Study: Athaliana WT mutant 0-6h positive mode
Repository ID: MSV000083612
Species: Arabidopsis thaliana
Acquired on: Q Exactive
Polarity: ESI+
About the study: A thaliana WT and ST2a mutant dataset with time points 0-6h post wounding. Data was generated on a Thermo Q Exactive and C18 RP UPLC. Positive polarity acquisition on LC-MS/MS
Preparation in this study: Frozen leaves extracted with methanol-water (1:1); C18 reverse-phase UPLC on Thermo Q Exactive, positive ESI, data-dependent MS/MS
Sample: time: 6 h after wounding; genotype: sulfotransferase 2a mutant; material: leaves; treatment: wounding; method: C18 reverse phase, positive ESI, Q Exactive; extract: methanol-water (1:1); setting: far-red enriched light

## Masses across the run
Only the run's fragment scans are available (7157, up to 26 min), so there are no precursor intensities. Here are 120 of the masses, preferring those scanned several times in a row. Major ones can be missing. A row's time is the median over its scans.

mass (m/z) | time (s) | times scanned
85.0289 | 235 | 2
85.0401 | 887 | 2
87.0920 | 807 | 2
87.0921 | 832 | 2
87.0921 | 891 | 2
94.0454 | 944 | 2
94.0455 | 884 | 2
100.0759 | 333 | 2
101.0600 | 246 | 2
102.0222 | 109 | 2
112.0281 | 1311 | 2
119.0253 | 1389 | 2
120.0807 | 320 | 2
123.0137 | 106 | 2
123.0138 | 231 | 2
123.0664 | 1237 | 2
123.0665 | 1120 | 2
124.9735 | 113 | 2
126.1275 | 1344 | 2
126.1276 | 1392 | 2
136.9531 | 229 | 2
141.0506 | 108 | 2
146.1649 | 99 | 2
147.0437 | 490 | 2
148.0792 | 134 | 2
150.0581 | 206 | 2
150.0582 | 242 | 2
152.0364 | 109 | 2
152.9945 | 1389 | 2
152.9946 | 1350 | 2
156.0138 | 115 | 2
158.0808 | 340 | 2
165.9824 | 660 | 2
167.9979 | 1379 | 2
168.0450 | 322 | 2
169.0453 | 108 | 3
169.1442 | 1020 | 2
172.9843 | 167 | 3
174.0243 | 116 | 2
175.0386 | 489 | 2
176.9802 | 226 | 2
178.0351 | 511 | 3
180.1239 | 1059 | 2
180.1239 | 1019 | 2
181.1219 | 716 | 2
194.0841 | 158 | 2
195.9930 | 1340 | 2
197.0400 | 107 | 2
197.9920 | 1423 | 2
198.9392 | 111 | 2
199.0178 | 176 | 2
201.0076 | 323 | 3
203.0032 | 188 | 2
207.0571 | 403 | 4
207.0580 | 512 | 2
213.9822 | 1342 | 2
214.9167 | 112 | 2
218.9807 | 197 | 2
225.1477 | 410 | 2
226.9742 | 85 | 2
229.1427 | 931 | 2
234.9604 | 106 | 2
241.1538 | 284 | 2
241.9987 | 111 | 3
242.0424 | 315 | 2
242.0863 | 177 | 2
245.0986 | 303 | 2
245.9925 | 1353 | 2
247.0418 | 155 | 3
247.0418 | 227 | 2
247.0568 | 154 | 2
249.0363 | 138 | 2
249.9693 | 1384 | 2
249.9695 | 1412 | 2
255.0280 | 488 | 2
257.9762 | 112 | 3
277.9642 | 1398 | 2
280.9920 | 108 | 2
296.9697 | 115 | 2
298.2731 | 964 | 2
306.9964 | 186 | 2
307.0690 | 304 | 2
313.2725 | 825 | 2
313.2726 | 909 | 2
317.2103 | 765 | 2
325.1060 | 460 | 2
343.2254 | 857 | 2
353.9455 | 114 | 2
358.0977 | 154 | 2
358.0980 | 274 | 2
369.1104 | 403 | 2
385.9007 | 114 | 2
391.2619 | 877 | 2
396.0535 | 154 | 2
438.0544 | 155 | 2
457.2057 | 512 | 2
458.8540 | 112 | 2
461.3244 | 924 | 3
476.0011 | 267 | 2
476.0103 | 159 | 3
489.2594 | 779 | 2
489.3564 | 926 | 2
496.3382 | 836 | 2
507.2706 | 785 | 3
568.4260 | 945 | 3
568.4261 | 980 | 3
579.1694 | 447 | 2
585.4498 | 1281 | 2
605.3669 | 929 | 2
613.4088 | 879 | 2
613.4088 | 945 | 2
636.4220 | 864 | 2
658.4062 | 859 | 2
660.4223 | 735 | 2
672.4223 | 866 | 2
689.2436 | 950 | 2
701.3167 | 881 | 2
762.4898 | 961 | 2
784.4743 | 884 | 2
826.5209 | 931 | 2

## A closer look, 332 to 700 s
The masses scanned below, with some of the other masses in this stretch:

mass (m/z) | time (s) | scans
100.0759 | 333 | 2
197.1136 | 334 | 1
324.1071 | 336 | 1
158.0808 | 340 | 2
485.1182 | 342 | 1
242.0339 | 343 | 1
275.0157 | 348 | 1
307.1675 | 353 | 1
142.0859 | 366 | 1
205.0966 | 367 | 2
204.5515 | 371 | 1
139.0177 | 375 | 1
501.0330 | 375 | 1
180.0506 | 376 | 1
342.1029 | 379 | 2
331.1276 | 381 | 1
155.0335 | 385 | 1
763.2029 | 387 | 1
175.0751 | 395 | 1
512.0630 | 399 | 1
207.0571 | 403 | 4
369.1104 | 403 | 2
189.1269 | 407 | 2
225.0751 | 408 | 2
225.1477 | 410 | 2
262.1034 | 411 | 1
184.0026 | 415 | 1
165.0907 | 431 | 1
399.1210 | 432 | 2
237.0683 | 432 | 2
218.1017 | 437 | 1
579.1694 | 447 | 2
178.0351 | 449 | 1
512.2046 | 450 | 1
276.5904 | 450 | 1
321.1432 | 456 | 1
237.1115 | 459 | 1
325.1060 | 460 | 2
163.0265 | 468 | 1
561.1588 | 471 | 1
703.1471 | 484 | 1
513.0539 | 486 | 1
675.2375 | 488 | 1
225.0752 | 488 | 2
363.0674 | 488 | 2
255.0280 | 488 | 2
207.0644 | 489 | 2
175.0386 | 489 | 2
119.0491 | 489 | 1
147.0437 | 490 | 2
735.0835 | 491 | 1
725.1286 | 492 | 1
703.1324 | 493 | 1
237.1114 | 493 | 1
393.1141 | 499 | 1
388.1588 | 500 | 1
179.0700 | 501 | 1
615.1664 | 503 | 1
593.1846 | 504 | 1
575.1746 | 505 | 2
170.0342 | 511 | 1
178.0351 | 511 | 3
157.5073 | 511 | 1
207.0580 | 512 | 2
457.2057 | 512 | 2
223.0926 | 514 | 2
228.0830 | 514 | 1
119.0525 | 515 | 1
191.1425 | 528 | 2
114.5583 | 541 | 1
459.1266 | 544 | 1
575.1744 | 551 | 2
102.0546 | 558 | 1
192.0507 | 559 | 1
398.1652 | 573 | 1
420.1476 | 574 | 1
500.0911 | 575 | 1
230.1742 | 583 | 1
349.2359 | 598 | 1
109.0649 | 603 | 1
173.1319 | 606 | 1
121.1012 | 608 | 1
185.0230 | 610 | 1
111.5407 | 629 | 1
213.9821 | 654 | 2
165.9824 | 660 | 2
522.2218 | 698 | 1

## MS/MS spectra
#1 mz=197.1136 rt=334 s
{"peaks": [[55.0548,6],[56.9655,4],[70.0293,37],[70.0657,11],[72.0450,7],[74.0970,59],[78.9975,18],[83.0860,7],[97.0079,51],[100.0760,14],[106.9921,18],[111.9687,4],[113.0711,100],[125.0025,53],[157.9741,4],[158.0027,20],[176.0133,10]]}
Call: Fragments with one fitting formula: 83.0860 C6H11+, 55.0548 C4H7+.

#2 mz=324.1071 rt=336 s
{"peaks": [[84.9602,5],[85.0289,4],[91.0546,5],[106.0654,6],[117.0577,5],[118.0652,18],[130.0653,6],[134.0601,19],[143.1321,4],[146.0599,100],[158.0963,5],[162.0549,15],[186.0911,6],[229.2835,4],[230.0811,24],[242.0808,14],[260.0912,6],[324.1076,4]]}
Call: The ion is C15H18NO7+.
Assigned peaks: 85.0289 C4H5O2+ | 91.0546 C7H7+ | 106.0654 C7H8N+ | 118.0652 C8H8N+ | 130.0653 C9H8N+ | 134.0601 C8H8NO+ | 146.0599 C9H8NO+ | 158.0963 C11H12N+ | 162.0549 C9H8NO2+ | 186.0911 C12H12NO+ | 230.0811 C13H12NO3+ | 242.0808 C14H12NO3+ | 324.1076 C15H18NO7+ (precursor)

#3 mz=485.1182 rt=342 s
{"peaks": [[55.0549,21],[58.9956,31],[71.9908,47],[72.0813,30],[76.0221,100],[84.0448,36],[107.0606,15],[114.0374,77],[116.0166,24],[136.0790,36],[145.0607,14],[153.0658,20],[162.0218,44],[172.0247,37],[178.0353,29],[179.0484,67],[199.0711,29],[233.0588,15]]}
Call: Likely formula C16H28N4O7S3 ([M+H]+, ion C16H29N4O7S3+).
Structure candidates for C16H28N4O7S3 [M+H]+, most likely first: Sulforaphane-glutathione, C[S+]([O-])CCCCN=C(S)SCC(NC(=O)CCC(N)C(=O)O)C(=O)NCC(=O)O, p=0.58 | other, p=0.42
Assigned peaks: 55.0549 C4H7+ | 58.9956 C2H3S+ | 71.9908 C2H2NS+ | 72.0813 C4H10N+ | 76.0221 C2H6NS+ | 84.0448 C4H6NO+ | 107.0606 C6H7N2+ | 114.0374 C5H8NS+ | 116.0166 C4H6NOS+ | 136.0790 C5H14NOS+ | 145.0607 C5H9N2O3+ | 153.0658 C7H9N2O2+ | 162.0218 C5H8NO3S+ | 179.0484 C5H11N2O3S+ | 199.0711 C8H11N2O4+

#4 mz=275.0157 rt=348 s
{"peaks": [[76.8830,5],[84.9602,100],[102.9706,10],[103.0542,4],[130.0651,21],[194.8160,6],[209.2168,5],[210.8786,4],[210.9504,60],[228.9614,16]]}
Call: Likely inorganic or metal-containing ion.

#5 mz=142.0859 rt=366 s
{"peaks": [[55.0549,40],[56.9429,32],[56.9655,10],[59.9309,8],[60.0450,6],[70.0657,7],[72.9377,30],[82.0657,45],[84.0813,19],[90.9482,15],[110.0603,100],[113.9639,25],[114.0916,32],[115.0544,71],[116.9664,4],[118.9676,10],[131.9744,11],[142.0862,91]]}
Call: The ion is C7H12NO2+.
Assigned peaks: 55.0549 C4H7+ | 60.0450 C2H6NO+ | 70.0657 C4H8N+ | 82.0657 C5H8N+ | 84.0813 C5H10N+ | 110.0603 C6H8NO+ | 114.0916 C6H12NO+ | 142.0862 C7H12NO2+ (precursor)

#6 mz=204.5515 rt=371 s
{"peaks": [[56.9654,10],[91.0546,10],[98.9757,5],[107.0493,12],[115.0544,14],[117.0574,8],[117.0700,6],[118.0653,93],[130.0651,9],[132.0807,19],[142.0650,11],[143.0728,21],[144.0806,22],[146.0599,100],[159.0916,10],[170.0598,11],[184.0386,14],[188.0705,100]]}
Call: Unassigned.

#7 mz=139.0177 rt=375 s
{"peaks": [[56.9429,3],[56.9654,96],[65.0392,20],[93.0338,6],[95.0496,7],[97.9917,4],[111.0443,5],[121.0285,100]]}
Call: Fragments with one fitting formula: 65.0392 C5H5+.

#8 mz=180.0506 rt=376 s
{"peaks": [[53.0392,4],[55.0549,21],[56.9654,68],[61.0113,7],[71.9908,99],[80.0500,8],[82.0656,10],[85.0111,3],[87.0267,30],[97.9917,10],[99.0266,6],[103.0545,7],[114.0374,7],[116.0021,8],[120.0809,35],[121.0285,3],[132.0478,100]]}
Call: Likely formula C6H13NOS2 ([M+H]+, ion C6H14NOS2+).
Structure candidates for C6H13NOS2 [M+H]+, most likely first: N-hydroxy-5-methylsulfanylpentanethioamide, CSCCCCC(=S)NO, p=0.09 | CSSCCCCC=NO (in silico), p=0.04 | other, p=0.87
Assigned peaks: 53.0392 C4H5+ | 55.0549 C4H7+ | 61.0113 C2H5S+ | 71.9908 C2H2NS+ | 80.0500 C5H6N+ | 82.0656 C5H8N+ | 87.0267 C4H7S+ | 99.0266 C5H7S+ | 114.0374 C5H8NS+ | 132.0478 C5H10NOS+

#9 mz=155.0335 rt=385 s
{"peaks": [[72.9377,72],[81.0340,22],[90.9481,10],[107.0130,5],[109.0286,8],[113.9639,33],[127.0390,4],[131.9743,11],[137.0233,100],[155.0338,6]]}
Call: Tentatively 2,5-dihydroxybenzoic acid, O=C(O)c1cc(O)ccc1O or a related isomer (C7H6O4, [M+H]+). Much of the strong signal is not assigned to this ion.

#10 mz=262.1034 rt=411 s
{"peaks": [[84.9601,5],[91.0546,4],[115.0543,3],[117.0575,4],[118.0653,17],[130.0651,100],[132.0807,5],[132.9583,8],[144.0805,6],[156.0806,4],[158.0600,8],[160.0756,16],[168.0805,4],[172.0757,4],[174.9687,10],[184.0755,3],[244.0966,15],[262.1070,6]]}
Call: Fragments with one fitting formula: 118.0653 C8H8N+. Candidate ion formulas, none certain: C9H16N3O6+ 0.10; C10H20N3OS2+ 0.09.

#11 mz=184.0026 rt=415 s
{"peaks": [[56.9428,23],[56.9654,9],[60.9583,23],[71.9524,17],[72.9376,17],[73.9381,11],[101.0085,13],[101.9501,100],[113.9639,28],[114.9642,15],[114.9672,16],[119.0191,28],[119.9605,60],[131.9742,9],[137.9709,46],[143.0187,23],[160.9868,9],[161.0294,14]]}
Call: Likely inorganic or metal-containing ion. A better scan would help confirm this.

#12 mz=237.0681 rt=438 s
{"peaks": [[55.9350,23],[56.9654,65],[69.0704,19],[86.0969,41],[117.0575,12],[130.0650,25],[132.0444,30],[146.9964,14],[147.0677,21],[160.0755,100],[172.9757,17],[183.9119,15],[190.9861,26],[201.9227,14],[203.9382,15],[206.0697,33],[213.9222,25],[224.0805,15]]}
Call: Ion formula probably C11H13N2O2S+. A better scan would help confirm this. Much of the strong signal is not assigned to this ion.

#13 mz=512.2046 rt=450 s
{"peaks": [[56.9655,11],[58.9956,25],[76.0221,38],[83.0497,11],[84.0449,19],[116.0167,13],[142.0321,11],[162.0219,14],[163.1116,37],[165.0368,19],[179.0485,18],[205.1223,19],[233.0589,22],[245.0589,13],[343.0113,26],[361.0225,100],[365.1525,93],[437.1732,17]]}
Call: Likely formula C23H33N3O8S ([M+H]+, ion C23H34N3O8S+).
Assigned peaks: 58.9956 C2H3S+ | 76.0221 C2H6NS+ | 83.0497 C5H7O+ | 84.0449 C4H6NO+ | 116.0167 C4H6NOS+ | 142.0321 C6H8NOS+ | 162.0219 C5H8NO3S+ | 163.1116 C11H15O+ | 165.0368 C9H9OS+ | 179.0485 C5H11N2O3S+ | 205.1223 C13H17O2+ | 343.0113 C11H9N3O8S+• | 365.1525 C18H25N2O4S+

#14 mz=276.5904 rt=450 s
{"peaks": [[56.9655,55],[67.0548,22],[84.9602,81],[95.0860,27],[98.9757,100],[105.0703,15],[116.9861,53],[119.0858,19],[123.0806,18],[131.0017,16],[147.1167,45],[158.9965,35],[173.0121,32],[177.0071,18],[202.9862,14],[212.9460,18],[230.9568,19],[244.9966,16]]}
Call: Fragments with one fitting formula: 67.0548 C5H7+.

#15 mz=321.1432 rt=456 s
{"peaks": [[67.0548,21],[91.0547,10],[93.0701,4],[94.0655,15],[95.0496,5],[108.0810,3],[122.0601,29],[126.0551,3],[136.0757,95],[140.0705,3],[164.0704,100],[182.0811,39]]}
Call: The ion is C16H21N2O5+.
Assigned peaks: 67.0548 C5H7+ | 91.0547 C7H7+ | 94.0655 C6H8N+ | 95.0496 C6H7O+ | 122.0601 C7H8NO+ | 136.0757 C8H10NO+ | 164.0704 C9H10NO2+ | 182.0811 C9H12NO3+

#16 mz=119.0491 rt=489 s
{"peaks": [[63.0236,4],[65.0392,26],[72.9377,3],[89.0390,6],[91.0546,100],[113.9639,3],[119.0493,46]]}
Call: The ion is C8H7O+.
Assigned peaks: 65.0392 C5H5+ | 89.0390 C7H5+ | 91.0546 C7H7+ | 119.0493 C8H7O+ (precursor)

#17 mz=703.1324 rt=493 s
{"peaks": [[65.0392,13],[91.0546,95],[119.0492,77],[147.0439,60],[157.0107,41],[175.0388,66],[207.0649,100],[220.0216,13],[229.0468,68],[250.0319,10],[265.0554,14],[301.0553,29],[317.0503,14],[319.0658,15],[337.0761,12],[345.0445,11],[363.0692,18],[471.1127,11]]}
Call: Best formula C26H29F3O19 as [M+H]+; not identified further.
Assigned peaks: 119.0492 C8H7O+ | 147.0439 C9H7O2+ | 175.0388 C10H7O3+ | 207.0649 C11H11O4+ | 220.0216 C7H8O8+• | 250.0319 C8H10O9+• | 265.0554 C9H13O9+ | 301.0553 C12H13O9+ | 317.0503 C12H13O10+ | 319.0658 C12H15O10+ | 345.0445 C11H12F3O9+

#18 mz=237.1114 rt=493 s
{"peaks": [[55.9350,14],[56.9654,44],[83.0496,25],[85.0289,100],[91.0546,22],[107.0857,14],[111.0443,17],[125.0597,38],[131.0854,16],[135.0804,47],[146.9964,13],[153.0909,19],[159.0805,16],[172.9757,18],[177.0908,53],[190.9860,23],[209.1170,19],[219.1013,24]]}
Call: The ion is C13H17O4+.
Assigned peaks: 83.0496 C5H7O+ | 85.0289 C4H5O2+ | 91.0546 C7H7+ | 107.0857 C8H11+ | 111.0443 C6H7O2+ | 125.0597 C7H9O2+ | 131.0854 C10H11+ | 135.0804 C9H11O+ | 153.0909 C9H13O2+ | 159.0805 C11H11O+ | 177.0908 C11H13O2+ | 209.1170 C12H17O3+ | 219.1013 C13H15O3+

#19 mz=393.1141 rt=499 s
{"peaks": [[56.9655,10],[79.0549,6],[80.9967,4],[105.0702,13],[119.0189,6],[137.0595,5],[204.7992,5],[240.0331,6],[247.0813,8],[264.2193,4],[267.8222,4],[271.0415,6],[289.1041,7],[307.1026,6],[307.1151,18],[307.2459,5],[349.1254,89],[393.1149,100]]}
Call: Likely formula C17H22O9 ([M+Na]+, ion C17H22NaO9+).
Structure candidates for C17H22O9 [M+Na]+, most likely first: O=C(O)CC(=O)OCC1OC(OCCc2ccccc2)C(O)C(O)C1O (in silico), p=0.21 | other, p=0.79
Assigned peaks: 79.0549 C6H7+ | 80.9967 C4HO2+ | 105.0702 C8H9+ | 137.0595 C8H9O2+ | 247.0813 C10H15O7+ | 307.1026 C12H19O9+ | 307.1151 C14H20NaO6+ | 349.1254 C16H22NaO7+ | 393.1149 C17H22NaO9+ (precursor)

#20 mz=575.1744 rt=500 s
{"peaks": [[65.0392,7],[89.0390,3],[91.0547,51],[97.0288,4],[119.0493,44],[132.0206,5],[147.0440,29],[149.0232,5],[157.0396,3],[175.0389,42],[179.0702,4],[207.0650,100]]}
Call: The ion is C28H31O13+.
Assigned peaks: 65.0392 C5H5+ | 91.0547 C7H7+ | 119.0493 C8H7O+ | 147.0440 C9H7O2+ | 149.0232 C8H5O3+ | 175.0389 C10H7O3+ | 179.0702 C10H11O3+ | 207.0650 C11H11O4+

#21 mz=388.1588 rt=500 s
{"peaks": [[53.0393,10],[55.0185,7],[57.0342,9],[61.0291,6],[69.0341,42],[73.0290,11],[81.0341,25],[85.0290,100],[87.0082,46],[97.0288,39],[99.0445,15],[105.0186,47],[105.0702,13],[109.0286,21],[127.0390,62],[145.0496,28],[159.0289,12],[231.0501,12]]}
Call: Elutes with scan 19, and together they fit one molecule, C17H22O9, as [M+Na]+ there and [M+NH4]+ here. The ion is then C17H26NO9+.
Structure candidates for C17H22O9 [M+NH4]+, most likely first: O=C(O)CC(=O)OCC1OC(OCCc2ccccc2)C(O)C(O)C1O (in silico), p=0.15 | other, p=0.85
Assigned peaks: 53.0393 C4H5+ | 55.0185 C3H3O+ | 57.0342 C3H5O+ | 61.0291 C2H5O2+ | 69.0341 C4H5O+ | 73.0290 C3H5O2+ | 81.0341 C5H5O+ | 85.0290 C4H5O2+ | 87.0082 C3H3O3+ | 97.0288 C5H5O2+ | 99.0445 C5H7O2+ | 105.0186 C3H5O4+ | 105.0702 C8H9+ | 109.0286 C6H5O2+ | 127.0390 C6H7O3+ | 145.0496 C6H9O4+ | 159.0289 C6H7O5+ | 231.0501 C9H11O7+

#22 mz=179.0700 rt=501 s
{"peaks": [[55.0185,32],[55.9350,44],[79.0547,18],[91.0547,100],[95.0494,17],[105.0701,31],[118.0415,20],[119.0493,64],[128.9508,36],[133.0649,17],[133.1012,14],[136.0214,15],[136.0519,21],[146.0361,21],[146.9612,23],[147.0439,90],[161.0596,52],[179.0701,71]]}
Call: Tentative: Coniferyl aldehyde (C10H10O3, [M+H]+), COc1cc(C=CC=O)ccc1O, or a close isomer.
Assigned peaks: 79.0547 C6H7+ | 91.0547 C7H7+ | 95.0494 C6H7O+ | 105.0701 C8H9+ | 118.0415 C8H6O+• | 119.0493 C8H7O+ | 133.0649 C9H9O+ | 136.0519 C8H8O2+• | 146.0361 C9H6O2+• | 147.0439 C9H7O2+ | 161.0596 C10H9O2+ | 179.0701 C10H11O3+ (precursor)

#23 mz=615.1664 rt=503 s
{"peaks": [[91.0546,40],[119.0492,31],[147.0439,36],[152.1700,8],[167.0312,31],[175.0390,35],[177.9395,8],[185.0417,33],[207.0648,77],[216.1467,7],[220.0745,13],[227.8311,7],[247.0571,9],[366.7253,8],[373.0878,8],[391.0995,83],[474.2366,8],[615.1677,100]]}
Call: Tentatively COc1cc(C=CC(=O)OC2OC(CO)C(O)C(OC(=O)C=Cc3cc(OC)c(O)c(OC)c3)C2O)cc(OC)c1O or a related isomer (C28H32O14, [M+Na]+).
Assigned peaks: 91.0546 C7H7+ | 119.0492 C8H7O+ | 147.0439 C9H7O2+ | 167.0312 C6H8NaO4+ | 175.0390 C10H7O3+ | 185.0417 C6H10NaO5+ | 207.0648 C11H11O4+ | 220.0745 C12H12O4+• | 391.0995 C17H20NaO9+ | 615.1677 C28H32NaO14+ (precursor)

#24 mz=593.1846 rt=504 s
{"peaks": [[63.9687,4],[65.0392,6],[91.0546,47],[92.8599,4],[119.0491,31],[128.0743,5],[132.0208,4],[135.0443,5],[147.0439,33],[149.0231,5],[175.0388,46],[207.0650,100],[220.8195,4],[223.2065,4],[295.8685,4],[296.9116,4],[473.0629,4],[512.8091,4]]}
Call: Elutes with scan 23, and the two masses fit one molecule, C28H32O14, as [M+Na]+ there and [M+H]+ here. So this ion is probably C28H33O14+.
Assigned peaks: 65.0392 C5H5+ | 91.0546 C7H7+ | 119.0491 C8H7O+ | 135.0443 C8H7O2+ | 147.0439 C9H7O2+ | 149.0231 C8H5O3+ | 175.0388 C10H7O3+ | 207.0650 C11H11O4+

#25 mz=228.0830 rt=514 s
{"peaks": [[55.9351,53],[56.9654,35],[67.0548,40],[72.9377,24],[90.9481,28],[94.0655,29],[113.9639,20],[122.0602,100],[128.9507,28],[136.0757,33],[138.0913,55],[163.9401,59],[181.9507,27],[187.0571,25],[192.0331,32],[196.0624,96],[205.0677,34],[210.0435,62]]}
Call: Fragments with one fitting formula: 67.0548 C5H7+.

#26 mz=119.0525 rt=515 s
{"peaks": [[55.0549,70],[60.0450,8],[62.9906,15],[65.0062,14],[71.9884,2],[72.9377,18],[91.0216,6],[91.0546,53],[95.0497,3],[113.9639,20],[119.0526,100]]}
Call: The ion is C5H11OS+. Possibly formed in the source.
Assigned peaks: 55.0549 C4H7+ | 62.9906 CH3OS+ | 65.0062 CH5OS+ | 91.0216 C3H7OS+ | 119.0526 C5H11OS+ (precursor)

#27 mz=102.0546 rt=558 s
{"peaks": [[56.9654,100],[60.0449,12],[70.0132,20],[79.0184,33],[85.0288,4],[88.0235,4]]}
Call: Ion formula probably C4H8NO2+. Much of the strong signal is not assigned to this ion.

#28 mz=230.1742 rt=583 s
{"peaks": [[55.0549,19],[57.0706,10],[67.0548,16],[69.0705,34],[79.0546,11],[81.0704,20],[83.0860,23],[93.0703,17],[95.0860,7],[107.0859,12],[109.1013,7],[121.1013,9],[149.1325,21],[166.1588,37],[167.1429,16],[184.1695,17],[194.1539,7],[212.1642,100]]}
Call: Likely formula C12H23NO3 ([M+H]+, ion C12H24NO3+).
Assigned peaks: 55.0549 C4H7+ | 57.0706 C4H9+ | 67.0548 C5H7+ | 69.0705 C5H9+ | 79.0546 C6H7+ | 81.0704 C6H9+ | 83.0860 C6H11+ | 93.0703 C7H9+ | 95.0860 C7H11+ | 107.0859 C8H11+ | 109.1013 C8H13+ | 121.1013 C9H13+ | 149.1325 C11H17+ | 166.1588 C11H20N+ | 167.1429 C11H19O+ | 184.1695 C11H22NO+ | 194.1539 C12H20NO+ | 212.1642 C12H22NO2+

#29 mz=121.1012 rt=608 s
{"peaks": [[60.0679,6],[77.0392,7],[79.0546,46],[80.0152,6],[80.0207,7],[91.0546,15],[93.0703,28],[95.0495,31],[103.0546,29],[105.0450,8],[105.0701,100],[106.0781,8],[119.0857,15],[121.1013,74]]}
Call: The ion is C9H13+.
Assigned peaks: 77.0392 C6H5+ | 79.0546 C6H7+ | 91.0546 C7H7+ | 93.0703 C7H9+ | 105.0701 C8H9+ | 121.1013 C9H13+ (precursor)

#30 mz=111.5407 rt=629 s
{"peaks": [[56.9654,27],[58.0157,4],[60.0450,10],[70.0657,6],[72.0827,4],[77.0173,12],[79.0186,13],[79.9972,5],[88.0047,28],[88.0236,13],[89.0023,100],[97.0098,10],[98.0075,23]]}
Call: Unassigned.

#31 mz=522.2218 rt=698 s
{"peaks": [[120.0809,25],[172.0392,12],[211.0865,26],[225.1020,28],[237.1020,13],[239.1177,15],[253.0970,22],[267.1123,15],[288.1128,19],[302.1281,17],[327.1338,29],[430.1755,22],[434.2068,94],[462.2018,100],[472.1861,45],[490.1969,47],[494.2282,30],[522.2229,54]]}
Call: Likely formula C28H31N3O7 ([M+H]+, ion C28H32N3O7+).
Assigned peaks: 120.0809 C8H10N+ | 172.0392 C10H6NO2+ | 211.0865 C13H11N2O+ | 225.1020 C14H13N2O+ | 237.1020 C15H13N2O+ | 239.1177 C15H15N2O+ | 253.0970 C15H13N2O2+ | 288.1128 C18H14N3O+ | 327.1338 C18H19N2O4+ | 430.1755 C22H26N2O7+• | 462.2018 C26H28N3O5+ | 472.1861 C27H26N3O5+ | 490.1969 C27H28N3O6+ | 494.2282 C27H32N3O6+ | 522.2229 C28H32N3O7+ (precursor)

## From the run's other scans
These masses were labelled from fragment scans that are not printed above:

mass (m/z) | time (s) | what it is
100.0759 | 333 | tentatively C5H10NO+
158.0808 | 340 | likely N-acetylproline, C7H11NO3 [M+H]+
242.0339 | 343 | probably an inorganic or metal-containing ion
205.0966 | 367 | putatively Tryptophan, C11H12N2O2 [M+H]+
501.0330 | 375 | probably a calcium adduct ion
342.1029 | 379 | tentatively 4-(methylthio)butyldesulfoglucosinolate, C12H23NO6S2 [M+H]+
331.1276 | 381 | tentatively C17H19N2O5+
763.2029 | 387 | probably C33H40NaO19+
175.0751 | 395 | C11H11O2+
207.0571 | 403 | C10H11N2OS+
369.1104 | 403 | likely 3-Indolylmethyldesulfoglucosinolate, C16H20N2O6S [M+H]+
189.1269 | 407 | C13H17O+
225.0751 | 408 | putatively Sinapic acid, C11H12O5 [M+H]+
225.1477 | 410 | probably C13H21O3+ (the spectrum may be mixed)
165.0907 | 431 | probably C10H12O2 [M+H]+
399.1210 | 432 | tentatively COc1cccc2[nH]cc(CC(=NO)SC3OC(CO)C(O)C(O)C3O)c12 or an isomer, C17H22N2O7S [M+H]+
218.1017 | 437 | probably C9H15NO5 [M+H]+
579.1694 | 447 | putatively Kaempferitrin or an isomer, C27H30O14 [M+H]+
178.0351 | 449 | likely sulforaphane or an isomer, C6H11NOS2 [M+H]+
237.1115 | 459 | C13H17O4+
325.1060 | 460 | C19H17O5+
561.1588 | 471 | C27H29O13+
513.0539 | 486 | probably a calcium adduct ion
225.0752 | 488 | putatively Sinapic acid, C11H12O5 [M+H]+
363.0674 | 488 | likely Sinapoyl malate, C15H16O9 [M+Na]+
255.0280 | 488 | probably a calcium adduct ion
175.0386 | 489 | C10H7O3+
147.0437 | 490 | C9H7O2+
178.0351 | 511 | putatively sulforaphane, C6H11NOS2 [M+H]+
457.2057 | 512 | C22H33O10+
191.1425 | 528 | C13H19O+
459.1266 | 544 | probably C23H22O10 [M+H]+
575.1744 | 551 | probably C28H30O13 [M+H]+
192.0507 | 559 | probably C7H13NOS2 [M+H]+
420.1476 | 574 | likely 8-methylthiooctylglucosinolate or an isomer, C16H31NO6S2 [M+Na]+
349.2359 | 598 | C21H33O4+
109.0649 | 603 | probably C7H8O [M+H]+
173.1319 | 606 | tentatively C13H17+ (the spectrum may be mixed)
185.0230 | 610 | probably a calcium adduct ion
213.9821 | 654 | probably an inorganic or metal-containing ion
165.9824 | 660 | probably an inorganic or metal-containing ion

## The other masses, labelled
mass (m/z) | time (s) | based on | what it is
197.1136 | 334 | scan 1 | unknown
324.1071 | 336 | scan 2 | C15H18NO7+
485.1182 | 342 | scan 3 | probably C16H28N4O7S3 [M+H]+
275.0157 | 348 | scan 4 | probably an inorganic or metal-containing ion
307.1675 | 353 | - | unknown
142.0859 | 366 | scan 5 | C7H12NO2+
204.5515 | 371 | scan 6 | unknown
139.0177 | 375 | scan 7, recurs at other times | unknown (perhaps background, or a peak's tail)
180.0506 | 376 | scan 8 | probably C6H13NOS2 [M+H]+
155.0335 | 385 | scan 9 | tentatively 2,5-dihydroxybenzoic acid or an isomer, C7H6O4 [M+H]+ (the spectrum may be mixed)
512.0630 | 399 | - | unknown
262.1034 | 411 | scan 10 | unknown
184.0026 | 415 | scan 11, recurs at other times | probably an inorganic or metal-containing ion (perhaps background, or a peak's tail)
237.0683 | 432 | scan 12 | tentatively C11H13N2O2S+ (the spectrum may be mixed)
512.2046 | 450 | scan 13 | probably C23H33N3O8S [M+H]+
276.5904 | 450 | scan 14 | unknown
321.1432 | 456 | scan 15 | C16H21N2O5+
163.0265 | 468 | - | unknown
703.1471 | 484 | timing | probably [2M+Na]+ of the molecule that gives 363.0674 (likely Sinapoyl malate)
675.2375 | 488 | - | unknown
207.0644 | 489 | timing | probably [M+H-H2O]+ of the molecule that gives 225.0752 (putatively Sinapic acid)
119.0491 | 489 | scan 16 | C8H7O+
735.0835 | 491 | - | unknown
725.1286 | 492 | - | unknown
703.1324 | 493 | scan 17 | probably C26H29F3O19 [M+H]+
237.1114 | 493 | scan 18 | C13H17O4+
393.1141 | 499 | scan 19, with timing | probably [M+Na]+ of the molecule that gives 388.1588 (C17H22O9)
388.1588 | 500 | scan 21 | probably C17H22O9 [M+NH4]+
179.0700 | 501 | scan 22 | tentatively Coniferyl aldehyde or an isomer, C10H10O3 [M+H]+
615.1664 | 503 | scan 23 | tentatively COc1cc(C=CC(=O)OC2OC(CO)C(O)C(OC(=O)C=Cc3cc(OC)c(O)c(OC)c3)C2O)cc(OC)c1O or an isomer, C28H32O14 [M+Na]+
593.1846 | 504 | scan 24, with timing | probably [M+H]+ of the molecule that gives 615.1664 (C28H32O14)
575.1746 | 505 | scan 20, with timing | probably [M+H-H2O]+ of the molecule that gives 615.1664 (C28H32O14)
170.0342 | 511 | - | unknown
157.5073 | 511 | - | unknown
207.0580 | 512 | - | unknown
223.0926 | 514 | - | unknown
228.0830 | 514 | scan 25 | unknown
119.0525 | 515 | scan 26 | probably C5H11OS+
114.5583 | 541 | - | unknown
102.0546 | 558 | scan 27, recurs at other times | tentatively C4H8NO2+ (the spectrum may be mixed) (perhaps background, or a peak's tail)
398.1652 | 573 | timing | probably [M+H]+ of the molecule that gives 420.1476 (likely 8-methylthiooctylglucosinolate or an isomer)
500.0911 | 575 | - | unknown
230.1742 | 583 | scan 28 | probably C12H23NO3 [M+H]+
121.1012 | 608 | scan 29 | C9H13+
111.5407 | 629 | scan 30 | unknown
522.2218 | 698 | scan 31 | probably C28H31N3O7 [M+H]+

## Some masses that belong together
- At 488 s, 2 masses probably come from one molecule, putatively Sinapic acid (C11H12O5): 225.0752 [M+H]+ and 207.0644 [M+H-H2O]+.
- At 488 s, 2 masses probably come from one molecule, likely Sinapoyl malate (C15H16O9): 363.0674 [M+Na]+ and 703.1471 [2M+Na]+.
- At 500 s, 2 masses probably come from one molecule, C17H22O9: 388.1588 [M+NH4]+ and 393.1141 [M+Na]+.
- At 503 s, 3 masses probably come from one molecule, tentatively COc1cc(C=CC(=O)OC2OC(CO)C(O)C(OC(=O)C=Cc3cc(OC)c(O)c(OC)c3)C2O)cc(OC)c1O or an isomer (C28H32O14): 615.1664 [M+Na]+, 593.1846 [M+H]+ and 575.1746 [M+H-H2O]+.
- At 574 s, 2 masses probably come from one molecule, likely 8-methylthiooctylglucosinolate or an isomer (C16H31NO6S2): 420.1476 [M+Na]+ and 398.1652 [M+H]+.